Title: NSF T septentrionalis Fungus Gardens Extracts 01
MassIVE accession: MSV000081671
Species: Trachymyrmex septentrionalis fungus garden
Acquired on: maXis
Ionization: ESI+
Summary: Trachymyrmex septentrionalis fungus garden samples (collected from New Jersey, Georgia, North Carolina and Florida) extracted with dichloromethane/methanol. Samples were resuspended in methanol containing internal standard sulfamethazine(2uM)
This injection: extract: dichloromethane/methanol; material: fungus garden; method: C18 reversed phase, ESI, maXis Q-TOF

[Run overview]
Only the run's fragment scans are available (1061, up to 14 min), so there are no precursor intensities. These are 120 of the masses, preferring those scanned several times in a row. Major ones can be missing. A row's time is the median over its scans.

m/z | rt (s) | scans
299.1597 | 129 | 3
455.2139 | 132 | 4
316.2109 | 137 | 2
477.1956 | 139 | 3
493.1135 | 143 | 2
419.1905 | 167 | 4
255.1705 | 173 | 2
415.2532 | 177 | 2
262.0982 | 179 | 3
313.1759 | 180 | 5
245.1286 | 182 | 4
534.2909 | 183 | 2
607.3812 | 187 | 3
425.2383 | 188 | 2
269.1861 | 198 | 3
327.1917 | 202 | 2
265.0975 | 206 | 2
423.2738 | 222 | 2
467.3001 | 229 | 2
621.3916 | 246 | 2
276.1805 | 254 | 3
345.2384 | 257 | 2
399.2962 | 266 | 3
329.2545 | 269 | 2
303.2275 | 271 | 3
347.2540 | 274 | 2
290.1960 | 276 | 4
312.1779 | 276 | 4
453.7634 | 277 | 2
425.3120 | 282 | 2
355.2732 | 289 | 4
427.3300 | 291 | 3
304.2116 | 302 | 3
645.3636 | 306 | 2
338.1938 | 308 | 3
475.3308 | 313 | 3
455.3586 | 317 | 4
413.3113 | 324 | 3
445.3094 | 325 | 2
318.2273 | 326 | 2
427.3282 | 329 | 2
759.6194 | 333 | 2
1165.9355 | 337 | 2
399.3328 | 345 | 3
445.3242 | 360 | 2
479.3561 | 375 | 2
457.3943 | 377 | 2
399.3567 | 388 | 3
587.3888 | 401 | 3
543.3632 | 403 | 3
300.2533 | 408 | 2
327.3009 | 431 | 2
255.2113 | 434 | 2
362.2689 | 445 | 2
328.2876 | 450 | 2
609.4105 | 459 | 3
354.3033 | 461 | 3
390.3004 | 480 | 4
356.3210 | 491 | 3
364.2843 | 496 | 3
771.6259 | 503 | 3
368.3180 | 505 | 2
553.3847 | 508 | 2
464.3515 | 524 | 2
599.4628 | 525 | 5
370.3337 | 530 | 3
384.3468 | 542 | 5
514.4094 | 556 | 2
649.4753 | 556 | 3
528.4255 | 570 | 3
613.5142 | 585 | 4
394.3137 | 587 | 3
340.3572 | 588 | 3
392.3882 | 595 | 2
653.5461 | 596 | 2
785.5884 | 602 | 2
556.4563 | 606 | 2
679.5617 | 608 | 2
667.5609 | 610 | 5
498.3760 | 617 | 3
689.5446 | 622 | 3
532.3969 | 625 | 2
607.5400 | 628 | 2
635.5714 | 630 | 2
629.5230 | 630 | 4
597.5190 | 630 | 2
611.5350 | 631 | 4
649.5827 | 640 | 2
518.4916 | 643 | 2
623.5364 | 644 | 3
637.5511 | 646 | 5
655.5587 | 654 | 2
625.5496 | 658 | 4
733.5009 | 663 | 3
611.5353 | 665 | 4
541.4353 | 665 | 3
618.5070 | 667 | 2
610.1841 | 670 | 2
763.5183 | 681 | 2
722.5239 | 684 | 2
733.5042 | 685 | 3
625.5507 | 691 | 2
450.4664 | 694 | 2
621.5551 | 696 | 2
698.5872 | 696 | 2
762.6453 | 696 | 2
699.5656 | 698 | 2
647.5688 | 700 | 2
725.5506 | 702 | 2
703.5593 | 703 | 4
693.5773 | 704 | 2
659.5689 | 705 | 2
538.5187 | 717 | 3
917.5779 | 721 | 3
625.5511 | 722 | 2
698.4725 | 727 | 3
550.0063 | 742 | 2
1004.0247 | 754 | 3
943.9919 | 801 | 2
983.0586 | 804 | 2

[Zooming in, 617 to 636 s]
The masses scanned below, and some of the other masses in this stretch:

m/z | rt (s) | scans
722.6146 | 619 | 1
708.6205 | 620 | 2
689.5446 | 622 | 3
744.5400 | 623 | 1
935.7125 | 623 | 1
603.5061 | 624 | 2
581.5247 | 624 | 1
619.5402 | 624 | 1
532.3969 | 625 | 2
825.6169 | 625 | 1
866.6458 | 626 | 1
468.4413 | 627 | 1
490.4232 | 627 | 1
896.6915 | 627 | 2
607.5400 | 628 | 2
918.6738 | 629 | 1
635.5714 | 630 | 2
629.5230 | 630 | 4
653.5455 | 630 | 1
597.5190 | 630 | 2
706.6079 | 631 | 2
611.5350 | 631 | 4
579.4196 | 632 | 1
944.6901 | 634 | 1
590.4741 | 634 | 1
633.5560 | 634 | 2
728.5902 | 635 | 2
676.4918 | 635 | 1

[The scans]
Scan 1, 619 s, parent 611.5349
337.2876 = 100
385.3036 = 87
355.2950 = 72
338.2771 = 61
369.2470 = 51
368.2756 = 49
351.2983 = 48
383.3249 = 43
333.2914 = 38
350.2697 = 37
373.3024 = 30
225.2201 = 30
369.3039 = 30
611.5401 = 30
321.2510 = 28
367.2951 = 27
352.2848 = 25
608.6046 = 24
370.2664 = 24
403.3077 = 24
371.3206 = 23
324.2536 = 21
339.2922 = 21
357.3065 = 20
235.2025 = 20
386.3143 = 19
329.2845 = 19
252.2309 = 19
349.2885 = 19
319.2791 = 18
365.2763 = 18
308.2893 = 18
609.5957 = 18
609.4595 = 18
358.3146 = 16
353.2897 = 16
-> Best ion formula, uncertain: C36H71N2O5+.

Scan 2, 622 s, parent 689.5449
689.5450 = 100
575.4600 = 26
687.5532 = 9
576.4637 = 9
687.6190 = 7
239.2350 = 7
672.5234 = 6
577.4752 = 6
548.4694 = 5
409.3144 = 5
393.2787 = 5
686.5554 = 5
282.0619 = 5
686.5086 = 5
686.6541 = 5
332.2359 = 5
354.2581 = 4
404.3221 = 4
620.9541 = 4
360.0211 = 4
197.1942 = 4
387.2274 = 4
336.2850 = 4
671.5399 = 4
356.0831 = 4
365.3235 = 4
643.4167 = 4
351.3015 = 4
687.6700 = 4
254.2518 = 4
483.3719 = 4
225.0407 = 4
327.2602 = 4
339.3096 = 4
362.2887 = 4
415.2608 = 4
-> Best ion formula, uncertain: C39H74N2NaO6+. This ion alone may not settle the call.

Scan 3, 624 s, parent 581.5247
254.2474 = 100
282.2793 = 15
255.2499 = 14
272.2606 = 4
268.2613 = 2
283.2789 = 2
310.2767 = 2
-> Candidate ion formulas, none certain: C35H69N2O4+, score 0.44.

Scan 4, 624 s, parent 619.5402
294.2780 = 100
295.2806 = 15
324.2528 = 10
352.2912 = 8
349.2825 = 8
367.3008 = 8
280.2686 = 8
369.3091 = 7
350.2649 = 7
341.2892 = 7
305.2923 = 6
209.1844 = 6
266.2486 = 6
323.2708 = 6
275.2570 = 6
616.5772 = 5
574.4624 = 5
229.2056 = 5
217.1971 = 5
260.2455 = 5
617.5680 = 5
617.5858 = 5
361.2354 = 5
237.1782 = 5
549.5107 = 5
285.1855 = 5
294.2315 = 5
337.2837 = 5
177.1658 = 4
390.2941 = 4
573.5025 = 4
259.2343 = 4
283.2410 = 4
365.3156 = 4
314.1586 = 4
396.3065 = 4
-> Best ion formula, uncertain: C38H71N2O4+. This ion alone may not settle the call.
Fragment ions: m/z 369.3091 C21H41N2O3+ | m/z 337.2837 C20H37N2O2+ | m/z 324.2528 C19H34NO3+ | m/z 294.2780 C19H36NO+ | m/z 285.1855 C19H25O2+ | m/z 275.2570 C16H35O3+ | m/z 266.2486 C17H32NO+

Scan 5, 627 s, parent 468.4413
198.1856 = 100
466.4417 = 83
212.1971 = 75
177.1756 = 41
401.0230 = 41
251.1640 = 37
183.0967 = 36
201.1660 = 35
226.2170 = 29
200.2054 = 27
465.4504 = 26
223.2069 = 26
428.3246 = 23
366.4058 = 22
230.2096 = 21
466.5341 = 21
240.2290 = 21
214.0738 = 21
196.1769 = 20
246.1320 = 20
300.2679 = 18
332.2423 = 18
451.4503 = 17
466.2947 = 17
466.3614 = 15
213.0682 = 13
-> Best ion formula, uncertain: C29H58NO3+.

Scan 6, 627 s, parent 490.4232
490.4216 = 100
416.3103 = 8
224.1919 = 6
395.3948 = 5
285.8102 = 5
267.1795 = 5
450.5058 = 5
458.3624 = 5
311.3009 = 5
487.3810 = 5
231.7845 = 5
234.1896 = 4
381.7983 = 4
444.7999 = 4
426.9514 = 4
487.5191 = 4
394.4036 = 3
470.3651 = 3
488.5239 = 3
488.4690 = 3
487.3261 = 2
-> Best ion formula, uncertain: C29H57NNaO3+. This ion alone may not settle the call.

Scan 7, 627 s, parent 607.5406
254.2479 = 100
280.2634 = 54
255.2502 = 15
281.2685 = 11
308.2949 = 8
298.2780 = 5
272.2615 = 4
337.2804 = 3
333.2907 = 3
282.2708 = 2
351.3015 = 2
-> Candidate ion formulas, none certain: C37H71N2O4+, score 0.44.

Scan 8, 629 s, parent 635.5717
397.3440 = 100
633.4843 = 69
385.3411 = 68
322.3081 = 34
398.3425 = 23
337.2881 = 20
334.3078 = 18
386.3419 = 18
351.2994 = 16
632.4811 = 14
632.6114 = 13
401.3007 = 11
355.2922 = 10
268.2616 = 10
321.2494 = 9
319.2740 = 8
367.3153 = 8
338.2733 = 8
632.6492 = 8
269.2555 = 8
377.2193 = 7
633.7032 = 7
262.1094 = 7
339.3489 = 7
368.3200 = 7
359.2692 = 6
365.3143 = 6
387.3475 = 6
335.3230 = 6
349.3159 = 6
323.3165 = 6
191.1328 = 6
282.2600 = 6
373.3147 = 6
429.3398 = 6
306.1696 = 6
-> Best ion formula, uncertain: C39H75N2O4+.
Fragment ions: m/z 397.3440 C23H45N2O3+ | m/z 385.3411 C22H45N2O3+ | m/z 365.3143 C22H41N2O2+ | m/z 351.2994 C21H39N2O2+ | m/z 337.2881 C25H37+ | m/z 319.2740 C20H35N2O+

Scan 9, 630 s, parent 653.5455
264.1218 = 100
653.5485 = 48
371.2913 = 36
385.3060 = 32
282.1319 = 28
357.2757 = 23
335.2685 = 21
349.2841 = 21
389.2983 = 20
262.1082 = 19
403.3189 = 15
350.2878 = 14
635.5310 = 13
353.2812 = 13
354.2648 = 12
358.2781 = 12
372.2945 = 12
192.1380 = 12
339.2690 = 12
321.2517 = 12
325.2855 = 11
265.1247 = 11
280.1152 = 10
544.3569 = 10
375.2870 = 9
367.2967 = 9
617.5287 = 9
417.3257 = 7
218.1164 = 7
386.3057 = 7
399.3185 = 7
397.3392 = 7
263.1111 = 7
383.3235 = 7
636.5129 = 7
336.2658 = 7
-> Best ion formula, uncertain: C38H73N2O6+.
Fragment ions: m/z 653.5485 C38H73N2O6+ (precursor) | m/z 385.3060 C21H41N2O4+ | m/z 371.2913 C20H39N2O4+ | m/z 367.2967 C21H39N2O3+ | m/z 357.2757 C19H37N2O4+ | m/z 354.2648 C20H36NO4+ | m/z 353.2812 C20H37N2O3+ | m/z 349.2841 C21H37N2O2+ | m/z 339.2690 C24H35O+ | m/z 335.2685 C20H35N2O2+ | m/z 325.2855 C19H37N2O2+ | m/z 264.1218 C14H18NO4+ | m/z 262.1082 C14H16NO4+ | m/z 218.1164 C13H16NO2+ | m/z 192.1380 C12H18NO+

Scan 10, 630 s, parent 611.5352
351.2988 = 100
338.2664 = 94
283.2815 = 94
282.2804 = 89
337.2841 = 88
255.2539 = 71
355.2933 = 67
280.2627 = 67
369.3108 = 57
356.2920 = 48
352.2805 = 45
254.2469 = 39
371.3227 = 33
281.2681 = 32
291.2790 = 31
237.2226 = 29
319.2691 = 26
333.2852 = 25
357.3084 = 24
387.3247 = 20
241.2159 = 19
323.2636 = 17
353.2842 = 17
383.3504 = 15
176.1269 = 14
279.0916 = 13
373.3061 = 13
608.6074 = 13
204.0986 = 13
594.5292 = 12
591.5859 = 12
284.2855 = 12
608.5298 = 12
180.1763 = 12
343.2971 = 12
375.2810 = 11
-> Best ion formula, uncertain: C36H71N2O5+.

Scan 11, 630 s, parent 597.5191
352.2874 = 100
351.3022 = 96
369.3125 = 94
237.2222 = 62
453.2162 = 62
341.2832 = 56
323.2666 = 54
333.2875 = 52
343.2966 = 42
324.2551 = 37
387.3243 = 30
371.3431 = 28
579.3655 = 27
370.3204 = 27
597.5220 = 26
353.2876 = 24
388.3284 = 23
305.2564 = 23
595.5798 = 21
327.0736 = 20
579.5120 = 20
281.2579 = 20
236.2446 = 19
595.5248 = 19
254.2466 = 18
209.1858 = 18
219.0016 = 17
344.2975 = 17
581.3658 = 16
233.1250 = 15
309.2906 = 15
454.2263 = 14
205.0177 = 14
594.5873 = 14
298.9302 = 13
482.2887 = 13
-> Best ion formula, uncertain: C35H69N2O5+.

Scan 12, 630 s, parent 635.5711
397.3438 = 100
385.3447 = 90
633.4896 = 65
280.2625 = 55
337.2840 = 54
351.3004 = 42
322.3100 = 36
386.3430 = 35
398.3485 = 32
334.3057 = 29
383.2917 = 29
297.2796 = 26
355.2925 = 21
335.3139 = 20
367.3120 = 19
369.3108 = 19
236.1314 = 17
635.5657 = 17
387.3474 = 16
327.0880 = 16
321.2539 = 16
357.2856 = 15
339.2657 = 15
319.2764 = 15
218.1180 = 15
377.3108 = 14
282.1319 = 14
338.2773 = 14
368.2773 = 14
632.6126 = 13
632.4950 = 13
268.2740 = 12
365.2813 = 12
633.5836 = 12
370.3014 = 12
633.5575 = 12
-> Best ion formula, uncertain: C39H75N2O4+. A better scan would help confirm this.

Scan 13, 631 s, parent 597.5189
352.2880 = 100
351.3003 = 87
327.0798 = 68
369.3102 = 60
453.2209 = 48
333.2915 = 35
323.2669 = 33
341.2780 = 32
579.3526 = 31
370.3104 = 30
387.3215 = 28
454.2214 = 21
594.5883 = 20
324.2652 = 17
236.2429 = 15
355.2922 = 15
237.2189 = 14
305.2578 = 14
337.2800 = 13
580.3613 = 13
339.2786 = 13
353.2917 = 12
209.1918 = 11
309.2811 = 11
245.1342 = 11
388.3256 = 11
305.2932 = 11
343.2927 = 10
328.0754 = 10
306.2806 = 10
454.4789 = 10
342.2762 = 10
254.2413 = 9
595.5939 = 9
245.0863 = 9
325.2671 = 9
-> Best ion formula, uncertain: C35H69N2O5+.

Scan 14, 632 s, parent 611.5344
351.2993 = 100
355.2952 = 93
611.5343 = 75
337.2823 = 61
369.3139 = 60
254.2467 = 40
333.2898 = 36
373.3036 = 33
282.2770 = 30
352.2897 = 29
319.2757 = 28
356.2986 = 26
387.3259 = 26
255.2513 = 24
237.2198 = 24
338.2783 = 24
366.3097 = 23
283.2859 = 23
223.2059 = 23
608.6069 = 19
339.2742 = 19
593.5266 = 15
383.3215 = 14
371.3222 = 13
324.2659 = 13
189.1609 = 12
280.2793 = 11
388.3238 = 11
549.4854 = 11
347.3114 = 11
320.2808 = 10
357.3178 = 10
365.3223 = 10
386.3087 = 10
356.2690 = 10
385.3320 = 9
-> Best ion formula, uncertain: C36H71N2O5+.

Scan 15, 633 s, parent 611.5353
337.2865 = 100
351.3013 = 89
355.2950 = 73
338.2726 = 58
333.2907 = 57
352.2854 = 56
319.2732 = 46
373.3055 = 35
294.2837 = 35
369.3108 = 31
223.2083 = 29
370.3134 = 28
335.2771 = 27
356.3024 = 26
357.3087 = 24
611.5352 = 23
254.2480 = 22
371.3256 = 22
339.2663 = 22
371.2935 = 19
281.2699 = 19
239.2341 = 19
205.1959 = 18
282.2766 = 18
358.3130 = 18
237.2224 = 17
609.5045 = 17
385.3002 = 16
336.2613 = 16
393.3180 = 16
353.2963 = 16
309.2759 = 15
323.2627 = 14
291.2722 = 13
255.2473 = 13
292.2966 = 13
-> Best ion formula, uncertain: C36H71N2O5+.

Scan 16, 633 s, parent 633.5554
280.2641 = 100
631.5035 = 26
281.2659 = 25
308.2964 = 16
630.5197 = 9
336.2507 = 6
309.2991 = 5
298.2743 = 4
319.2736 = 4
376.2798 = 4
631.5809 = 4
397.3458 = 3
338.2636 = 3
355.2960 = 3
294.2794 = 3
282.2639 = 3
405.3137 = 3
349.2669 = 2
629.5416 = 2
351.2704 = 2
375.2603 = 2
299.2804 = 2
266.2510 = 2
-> Candidate ion formulas, none certain: C39H73N2O4+, score 0.09.

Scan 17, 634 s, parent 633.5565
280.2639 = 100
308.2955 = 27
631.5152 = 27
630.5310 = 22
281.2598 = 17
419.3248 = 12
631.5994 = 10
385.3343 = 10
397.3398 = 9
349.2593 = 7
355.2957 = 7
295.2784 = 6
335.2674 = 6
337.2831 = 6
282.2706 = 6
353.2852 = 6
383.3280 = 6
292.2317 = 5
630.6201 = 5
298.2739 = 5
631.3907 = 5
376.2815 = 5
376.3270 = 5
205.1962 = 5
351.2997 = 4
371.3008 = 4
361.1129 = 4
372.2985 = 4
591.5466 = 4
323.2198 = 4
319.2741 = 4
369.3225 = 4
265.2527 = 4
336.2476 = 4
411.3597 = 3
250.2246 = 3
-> Candidate ion formulas, none certain: C39H73N2O4+, score 0.67. Assuming C39H73N2O4+: assigned ions: 419.3248 C25H43N2O3+, 383.3280 C22H43N2O3+, 355.2957 C20H39N2O3+, 351.2997 C21H39N2O2+, 337.2831 C20H37N2O2+, 335.2674 C20H35N2O2+, 308.2955 C20H38NO+, 298.2739 C18H36NO2+, 281.2598 C17H33N2O+, 280.2639 C18H34NO+.

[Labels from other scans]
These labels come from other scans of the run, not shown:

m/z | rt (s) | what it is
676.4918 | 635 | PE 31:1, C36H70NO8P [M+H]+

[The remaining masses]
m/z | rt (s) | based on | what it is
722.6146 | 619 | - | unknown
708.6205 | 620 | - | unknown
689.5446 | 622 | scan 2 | tentatively C39H74N2NaO6+
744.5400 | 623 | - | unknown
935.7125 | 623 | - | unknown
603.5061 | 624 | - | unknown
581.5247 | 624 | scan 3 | unknown
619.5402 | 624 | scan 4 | tentatively C38H71N2O4+
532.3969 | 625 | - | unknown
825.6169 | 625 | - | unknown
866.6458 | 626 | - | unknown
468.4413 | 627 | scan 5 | tentatively C29H58NO3+
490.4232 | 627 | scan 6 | tentatively C29H57NNaO3+
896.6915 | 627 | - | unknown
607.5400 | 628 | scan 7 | unknown
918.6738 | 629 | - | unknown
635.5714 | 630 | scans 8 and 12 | tentatively C39H75N2O4+
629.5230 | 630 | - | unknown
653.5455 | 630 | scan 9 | tentatively C38H73N2O6+
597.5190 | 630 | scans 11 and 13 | tentatively C35H69N2O5+
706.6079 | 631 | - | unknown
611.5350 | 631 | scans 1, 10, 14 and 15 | tentatively C36H71N2O5+
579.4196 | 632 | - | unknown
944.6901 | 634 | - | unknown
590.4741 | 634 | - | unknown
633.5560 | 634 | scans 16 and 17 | unknown
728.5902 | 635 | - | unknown